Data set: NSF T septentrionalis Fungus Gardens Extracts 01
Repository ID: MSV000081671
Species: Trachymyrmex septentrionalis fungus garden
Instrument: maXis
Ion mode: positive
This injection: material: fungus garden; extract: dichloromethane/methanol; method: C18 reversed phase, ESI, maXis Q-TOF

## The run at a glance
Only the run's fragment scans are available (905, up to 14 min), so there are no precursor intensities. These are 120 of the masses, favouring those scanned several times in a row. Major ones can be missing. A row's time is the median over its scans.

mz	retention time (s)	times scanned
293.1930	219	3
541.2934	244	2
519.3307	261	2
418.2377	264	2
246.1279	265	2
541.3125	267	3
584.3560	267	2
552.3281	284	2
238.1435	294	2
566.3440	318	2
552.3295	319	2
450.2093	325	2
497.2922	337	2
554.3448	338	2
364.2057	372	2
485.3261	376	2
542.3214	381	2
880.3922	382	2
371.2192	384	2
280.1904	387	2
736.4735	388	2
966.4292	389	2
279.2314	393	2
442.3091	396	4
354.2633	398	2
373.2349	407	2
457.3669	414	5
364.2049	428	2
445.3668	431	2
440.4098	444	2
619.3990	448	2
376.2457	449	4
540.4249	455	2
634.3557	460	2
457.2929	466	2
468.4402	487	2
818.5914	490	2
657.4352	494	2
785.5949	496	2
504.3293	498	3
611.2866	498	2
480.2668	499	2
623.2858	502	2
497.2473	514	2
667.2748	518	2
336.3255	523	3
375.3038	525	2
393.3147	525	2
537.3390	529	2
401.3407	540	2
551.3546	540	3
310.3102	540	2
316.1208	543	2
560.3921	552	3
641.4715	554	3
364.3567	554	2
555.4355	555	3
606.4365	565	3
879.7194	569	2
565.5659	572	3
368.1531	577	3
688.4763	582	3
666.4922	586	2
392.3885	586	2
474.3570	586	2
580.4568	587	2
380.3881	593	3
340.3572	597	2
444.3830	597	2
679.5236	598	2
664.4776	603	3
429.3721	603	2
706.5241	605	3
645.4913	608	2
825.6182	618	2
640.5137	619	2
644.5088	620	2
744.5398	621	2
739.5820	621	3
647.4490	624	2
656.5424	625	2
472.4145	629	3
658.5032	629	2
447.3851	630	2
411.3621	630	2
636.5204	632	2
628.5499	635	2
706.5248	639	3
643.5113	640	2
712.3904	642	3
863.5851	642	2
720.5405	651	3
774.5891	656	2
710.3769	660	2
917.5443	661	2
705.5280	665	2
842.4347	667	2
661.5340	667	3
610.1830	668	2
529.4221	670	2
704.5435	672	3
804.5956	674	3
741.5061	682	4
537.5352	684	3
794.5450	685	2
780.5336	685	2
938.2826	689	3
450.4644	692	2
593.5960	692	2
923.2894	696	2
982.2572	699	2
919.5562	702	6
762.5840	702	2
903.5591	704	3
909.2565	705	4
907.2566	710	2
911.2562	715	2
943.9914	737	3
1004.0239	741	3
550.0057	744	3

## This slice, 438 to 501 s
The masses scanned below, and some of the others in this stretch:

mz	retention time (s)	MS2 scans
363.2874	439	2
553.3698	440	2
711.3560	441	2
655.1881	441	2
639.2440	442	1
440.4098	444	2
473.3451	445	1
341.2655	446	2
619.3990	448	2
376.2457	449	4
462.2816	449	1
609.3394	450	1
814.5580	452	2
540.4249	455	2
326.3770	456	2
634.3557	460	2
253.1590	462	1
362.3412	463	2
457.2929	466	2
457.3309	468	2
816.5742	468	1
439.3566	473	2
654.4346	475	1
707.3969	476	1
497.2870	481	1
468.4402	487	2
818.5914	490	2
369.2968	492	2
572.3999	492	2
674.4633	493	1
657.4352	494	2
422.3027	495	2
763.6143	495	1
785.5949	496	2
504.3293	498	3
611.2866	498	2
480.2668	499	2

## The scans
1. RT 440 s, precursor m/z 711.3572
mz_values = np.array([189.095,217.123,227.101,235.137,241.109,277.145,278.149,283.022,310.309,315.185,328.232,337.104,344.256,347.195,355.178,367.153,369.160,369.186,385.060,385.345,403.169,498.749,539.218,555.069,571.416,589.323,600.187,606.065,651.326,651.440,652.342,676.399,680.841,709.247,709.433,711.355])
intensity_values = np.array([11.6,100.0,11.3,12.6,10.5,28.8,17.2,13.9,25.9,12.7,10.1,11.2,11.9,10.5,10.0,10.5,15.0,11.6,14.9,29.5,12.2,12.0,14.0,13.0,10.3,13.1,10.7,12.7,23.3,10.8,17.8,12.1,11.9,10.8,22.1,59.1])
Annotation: Level 4: C39H44F2N8O3 | [M+H]+.
Assigned peaks:
- 711.355 precursor
- 652.342 C37H43FN7O3+
- 651.326 C38H41F2N6O2+
- 278.149 C14H20N3O3+
- 235.137 C9H17F2N4O+
- 189.095 C7H11F2N4+

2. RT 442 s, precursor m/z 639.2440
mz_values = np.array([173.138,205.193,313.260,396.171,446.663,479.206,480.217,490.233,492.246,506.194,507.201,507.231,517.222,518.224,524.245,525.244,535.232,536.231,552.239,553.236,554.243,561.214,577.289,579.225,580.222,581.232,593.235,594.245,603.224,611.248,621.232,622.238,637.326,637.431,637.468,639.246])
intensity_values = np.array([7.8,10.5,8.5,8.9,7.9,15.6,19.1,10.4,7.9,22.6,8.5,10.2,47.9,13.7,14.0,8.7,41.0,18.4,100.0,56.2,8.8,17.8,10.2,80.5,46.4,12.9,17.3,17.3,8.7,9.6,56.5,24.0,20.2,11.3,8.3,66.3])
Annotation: Ion C35H35N4O8+, likely [M+H]+ of C35H34N4O8; structure open.
Assigned peaks:
- 639.246 precursor
- 621.232 C35H33N4O7+
- 611.248 C34H35N4O7+
- 603.224 C35H31N4O6+
- 594.245 C34H34N4O6+•
- 580.222 C34H32N2O7+•
- 579.225 C33H31N4O6+
- 561.214 C33H29N4O5+
- 552.239 C34H34NO6+
- 536.231 C33H32N2O5+•
- 524.245 C33H34NO5+
- 480.217 C31H30NO4+
- 396.171 C25H22N3O2+

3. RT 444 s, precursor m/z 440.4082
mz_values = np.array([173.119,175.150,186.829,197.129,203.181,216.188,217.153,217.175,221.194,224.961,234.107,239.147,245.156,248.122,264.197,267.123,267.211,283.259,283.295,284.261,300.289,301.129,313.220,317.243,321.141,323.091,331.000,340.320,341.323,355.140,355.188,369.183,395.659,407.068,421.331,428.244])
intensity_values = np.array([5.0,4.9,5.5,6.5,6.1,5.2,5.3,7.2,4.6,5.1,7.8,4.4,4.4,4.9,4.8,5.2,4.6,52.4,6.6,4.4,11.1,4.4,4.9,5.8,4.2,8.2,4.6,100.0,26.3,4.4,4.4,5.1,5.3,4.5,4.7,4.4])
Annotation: Ion formula probably C27H54NO3+. This scan alone may not settle the call.
Assigned peaks:
- 340.320 C21H42NO2+
- 300.289 C18H38NO2+

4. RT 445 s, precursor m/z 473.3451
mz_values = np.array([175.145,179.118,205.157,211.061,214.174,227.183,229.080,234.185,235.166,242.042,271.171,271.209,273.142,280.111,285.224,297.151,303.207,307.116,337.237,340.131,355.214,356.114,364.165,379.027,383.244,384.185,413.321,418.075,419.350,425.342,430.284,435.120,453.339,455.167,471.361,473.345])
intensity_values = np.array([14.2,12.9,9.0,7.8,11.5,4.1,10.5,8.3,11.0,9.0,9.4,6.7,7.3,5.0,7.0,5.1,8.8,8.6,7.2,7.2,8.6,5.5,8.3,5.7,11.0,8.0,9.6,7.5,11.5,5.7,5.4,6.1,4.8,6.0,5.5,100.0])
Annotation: Precursor loses HF to 453.339, CH4S to 425.342.

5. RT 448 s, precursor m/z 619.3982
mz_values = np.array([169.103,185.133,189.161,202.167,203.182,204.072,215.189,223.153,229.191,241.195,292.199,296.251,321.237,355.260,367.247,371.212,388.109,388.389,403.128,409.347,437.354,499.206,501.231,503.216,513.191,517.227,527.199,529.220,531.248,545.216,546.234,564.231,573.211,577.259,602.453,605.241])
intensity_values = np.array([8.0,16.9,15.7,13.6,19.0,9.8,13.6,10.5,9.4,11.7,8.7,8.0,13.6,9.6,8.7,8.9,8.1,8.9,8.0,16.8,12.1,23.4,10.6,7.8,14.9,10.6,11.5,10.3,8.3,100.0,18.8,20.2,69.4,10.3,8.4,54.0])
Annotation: Ion formula probably C39H55O6+. Some main peaks are unassigned, so the spectrum may be mixed.

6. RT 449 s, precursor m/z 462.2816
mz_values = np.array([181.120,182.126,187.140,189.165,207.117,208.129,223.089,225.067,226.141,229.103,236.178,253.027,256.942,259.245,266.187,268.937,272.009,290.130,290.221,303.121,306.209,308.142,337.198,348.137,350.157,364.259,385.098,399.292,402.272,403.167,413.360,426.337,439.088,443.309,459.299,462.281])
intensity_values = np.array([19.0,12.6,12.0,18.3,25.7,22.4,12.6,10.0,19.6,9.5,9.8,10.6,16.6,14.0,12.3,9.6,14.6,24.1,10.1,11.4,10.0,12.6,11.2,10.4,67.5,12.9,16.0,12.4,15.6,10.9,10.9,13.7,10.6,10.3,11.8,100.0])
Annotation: Ion formula probably C24H41NNaO6+. This scan alone may not settle the call.

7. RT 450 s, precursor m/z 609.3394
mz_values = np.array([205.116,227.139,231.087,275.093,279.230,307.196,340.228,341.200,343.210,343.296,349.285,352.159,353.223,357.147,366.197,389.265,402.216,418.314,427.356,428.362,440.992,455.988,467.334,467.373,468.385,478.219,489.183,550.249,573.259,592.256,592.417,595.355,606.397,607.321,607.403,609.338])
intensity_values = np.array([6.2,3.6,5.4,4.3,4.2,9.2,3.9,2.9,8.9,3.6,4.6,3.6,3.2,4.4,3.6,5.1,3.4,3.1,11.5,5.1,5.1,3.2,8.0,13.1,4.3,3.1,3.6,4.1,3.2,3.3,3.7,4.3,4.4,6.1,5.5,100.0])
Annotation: Ion formula probably C34H50NaO8+. Another ion of the same compound would help confirm this.

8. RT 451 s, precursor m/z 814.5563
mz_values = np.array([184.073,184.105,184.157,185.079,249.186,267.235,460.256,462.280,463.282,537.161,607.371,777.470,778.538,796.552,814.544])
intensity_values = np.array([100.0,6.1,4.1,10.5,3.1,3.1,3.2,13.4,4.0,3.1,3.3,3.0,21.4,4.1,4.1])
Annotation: Probably PC 36:4;O2, C44H80NO10P, as [M+H]+.
Assigned peaks:
- 796.552 C44H79NO9P+
- 778.538 C44H77NO8P+
- 462.280 C19H45NO9P+
- 184.073 C5H15NO4P+

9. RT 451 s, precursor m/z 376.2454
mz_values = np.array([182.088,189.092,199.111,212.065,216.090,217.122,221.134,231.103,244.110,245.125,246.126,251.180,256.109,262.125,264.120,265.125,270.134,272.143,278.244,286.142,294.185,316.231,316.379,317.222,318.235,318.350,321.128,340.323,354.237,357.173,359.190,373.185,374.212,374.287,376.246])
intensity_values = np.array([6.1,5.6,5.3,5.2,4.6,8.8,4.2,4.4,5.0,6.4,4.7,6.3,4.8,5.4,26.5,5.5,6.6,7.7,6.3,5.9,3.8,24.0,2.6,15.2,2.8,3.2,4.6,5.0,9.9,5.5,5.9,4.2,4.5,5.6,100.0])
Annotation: Ion formula probably C20H35NNaO4+. This scan alone may not settle the call.

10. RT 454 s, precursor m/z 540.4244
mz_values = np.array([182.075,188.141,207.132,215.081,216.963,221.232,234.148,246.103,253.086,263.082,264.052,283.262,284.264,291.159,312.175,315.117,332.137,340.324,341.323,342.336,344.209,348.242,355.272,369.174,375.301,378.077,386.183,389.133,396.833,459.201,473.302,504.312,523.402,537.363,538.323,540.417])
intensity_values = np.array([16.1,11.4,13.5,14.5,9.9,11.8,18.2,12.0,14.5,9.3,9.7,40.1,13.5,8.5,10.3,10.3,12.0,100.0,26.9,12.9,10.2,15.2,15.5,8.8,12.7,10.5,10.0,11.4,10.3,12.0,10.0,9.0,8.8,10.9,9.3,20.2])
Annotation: Ion formula probably C31H58NO6+.

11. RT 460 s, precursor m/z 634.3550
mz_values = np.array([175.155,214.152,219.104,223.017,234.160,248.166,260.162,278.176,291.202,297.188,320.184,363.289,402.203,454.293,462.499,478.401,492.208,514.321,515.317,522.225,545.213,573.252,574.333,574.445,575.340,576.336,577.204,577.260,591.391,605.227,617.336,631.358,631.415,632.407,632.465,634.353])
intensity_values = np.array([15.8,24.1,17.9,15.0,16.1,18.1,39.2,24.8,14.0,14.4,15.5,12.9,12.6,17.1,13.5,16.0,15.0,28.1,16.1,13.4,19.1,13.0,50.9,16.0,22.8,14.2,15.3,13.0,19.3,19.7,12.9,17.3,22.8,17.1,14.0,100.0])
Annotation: Ion formula probably C30H48N7O8+. This spectrum alone may not be enough to confirm it.
Assigned peaks:
- 634.353 precursor
- 575.340 C28H45N7O6+•
- 574.333 C28H44N7O6+
- 515.317 C23H43N6O7+
- 514.321 C24H44N5O7+
- 492.208 C22H30N5O8+
- 454.293 C24H36N7O2+
- 402.203 C21H28N3O5+
- 363.289 C23H39O3+
- 320.184 C18H26NO4+
- 297.188 C9H25N6O5+
- 291.202 C12H27N4O4+
- 278.176 C16H24NO3+
- 260.162 C12H18N7+
- 234.160 C13H20N3O+
- 219.104 C16H13N+•
- 175.155 C7H19N4O+

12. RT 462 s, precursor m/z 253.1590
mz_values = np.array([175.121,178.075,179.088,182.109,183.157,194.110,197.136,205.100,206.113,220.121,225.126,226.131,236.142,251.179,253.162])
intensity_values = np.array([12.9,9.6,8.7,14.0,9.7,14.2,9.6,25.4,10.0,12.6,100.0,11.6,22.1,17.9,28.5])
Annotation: The ion is C18H21O+. This scan alone may not settle the call.

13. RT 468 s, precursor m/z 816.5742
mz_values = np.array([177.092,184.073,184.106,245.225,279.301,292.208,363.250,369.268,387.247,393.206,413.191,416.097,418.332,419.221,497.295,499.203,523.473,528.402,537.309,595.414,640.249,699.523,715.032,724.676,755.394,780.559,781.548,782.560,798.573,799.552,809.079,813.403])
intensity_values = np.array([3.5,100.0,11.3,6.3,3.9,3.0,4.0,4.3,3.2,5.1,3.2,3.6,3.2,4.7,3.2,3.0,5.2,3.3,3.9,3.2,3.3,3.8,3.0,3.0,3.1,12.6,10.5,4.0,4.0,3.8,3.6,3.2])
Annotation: A weak lead: PC 36:3;O2, C44H82NO10P, [M+H]+.
Assigned peaks:
- 523.473 C33H63O4+
- 393.206 C25H29O4+
- 245.225 C18H29+
- 184.073 C5H15NO4P+

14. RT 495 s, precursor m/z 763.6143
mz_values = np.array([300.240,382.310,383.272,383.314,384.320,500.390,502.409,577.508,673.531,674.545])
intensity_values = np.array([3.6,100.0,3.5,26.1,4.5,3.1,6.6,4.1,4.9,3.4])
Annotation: Ion formula probably C52H79N2O2+. Another ion of the same compound would help confirm this.
Assigned peaks:
- 673.531 C49H69O+
- 577.508 C39H65N2O+
- 382.310 C26H40NO+

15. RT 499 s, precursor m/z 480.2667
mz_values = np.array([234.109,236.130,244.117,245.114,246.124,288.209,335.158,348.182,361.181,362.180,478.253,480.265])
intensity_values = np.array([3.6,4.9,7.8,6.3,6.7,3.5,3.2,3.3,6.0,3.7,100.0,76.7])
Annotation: Formula candidates: C22H39N3NaO7+ 0.08.

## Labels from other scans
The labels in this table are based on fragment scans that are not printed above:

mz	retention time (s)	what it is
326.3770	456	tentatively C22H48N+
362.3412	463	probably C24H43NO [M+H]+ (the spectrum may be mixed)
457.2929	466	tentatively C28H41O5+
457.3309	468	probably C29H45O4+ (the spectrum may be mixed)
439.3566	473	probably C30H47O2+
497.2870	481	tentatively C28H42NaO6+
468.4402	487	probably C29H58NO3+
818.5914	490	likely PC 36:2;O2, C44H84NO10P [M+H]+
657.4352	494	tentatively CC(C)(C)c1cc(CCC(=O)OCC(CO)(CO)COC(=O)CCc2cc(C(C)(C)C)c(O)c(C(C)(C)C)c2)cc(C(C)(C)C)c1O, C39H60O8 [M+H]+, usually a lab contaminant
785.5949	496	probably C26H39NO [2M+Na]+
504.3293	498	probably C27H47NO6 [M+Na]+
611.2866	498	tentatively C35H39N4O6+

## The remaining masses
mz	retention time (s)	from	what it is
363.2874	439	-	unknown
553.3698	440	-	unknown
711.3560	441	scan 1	probably C39H44F2N8O3 [M+H]+
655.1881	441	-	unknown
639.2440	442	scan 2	probably C35H34N4O8 [M+H]+
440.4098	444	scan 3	tentatively C27H54NO3+
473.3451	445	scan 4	unknown
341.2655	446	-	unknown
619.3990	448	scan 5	tentatively C39H55O6+ (the spectrum may be mixed)
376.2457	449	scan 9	tentatively C20H35NNaO4+
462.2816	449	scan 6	tentatively C24H41NNaO6+
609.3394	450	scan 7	tentatively C34H50NaO8+
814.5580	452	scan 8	likely PC 36:4;O2, C44H80NO10P [M+H]+
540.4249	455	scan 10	tentatively C31H58NO6+
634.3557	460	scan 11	tentatively C30H48N7O8+
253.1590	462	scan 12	probably C18H21O+
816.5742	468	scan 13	tentatively PC 36:3;O2, C44H82NO10P [M+H]+
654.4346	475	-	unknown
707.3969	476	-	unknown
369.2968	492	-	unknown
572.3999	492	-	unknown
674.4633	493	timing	probably [M+NH4]+ of the molecule that gives 657.4352 (C39H60O8), usually a lab contaminant
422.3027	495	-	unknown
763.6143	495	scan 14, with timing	probably [2M+H]+ of the molecule that gives 785.5949 (C26H39NO)
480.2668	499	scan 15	unknown

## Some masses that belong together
- At 494 s, 2 masses probably come from one molecule, tentatively CC(C)(C)c1cc(CCC(=O)OCC(CO)(CO)COC(=O)CCc2cc(C(C)(C)C)c(O)c(C(C)(C)C)c2)cc(C(C)(C)C)c1O (C39H60O8), usually a lab contaminant: 657.4352 [M+H]+ and 674.4633 [M+NH4]+.
- At 496 s, 2 masses probably come from one molecule, C26H39NO: 785.5949 [2M+Na]+ and 763.6143 [2M+H]+.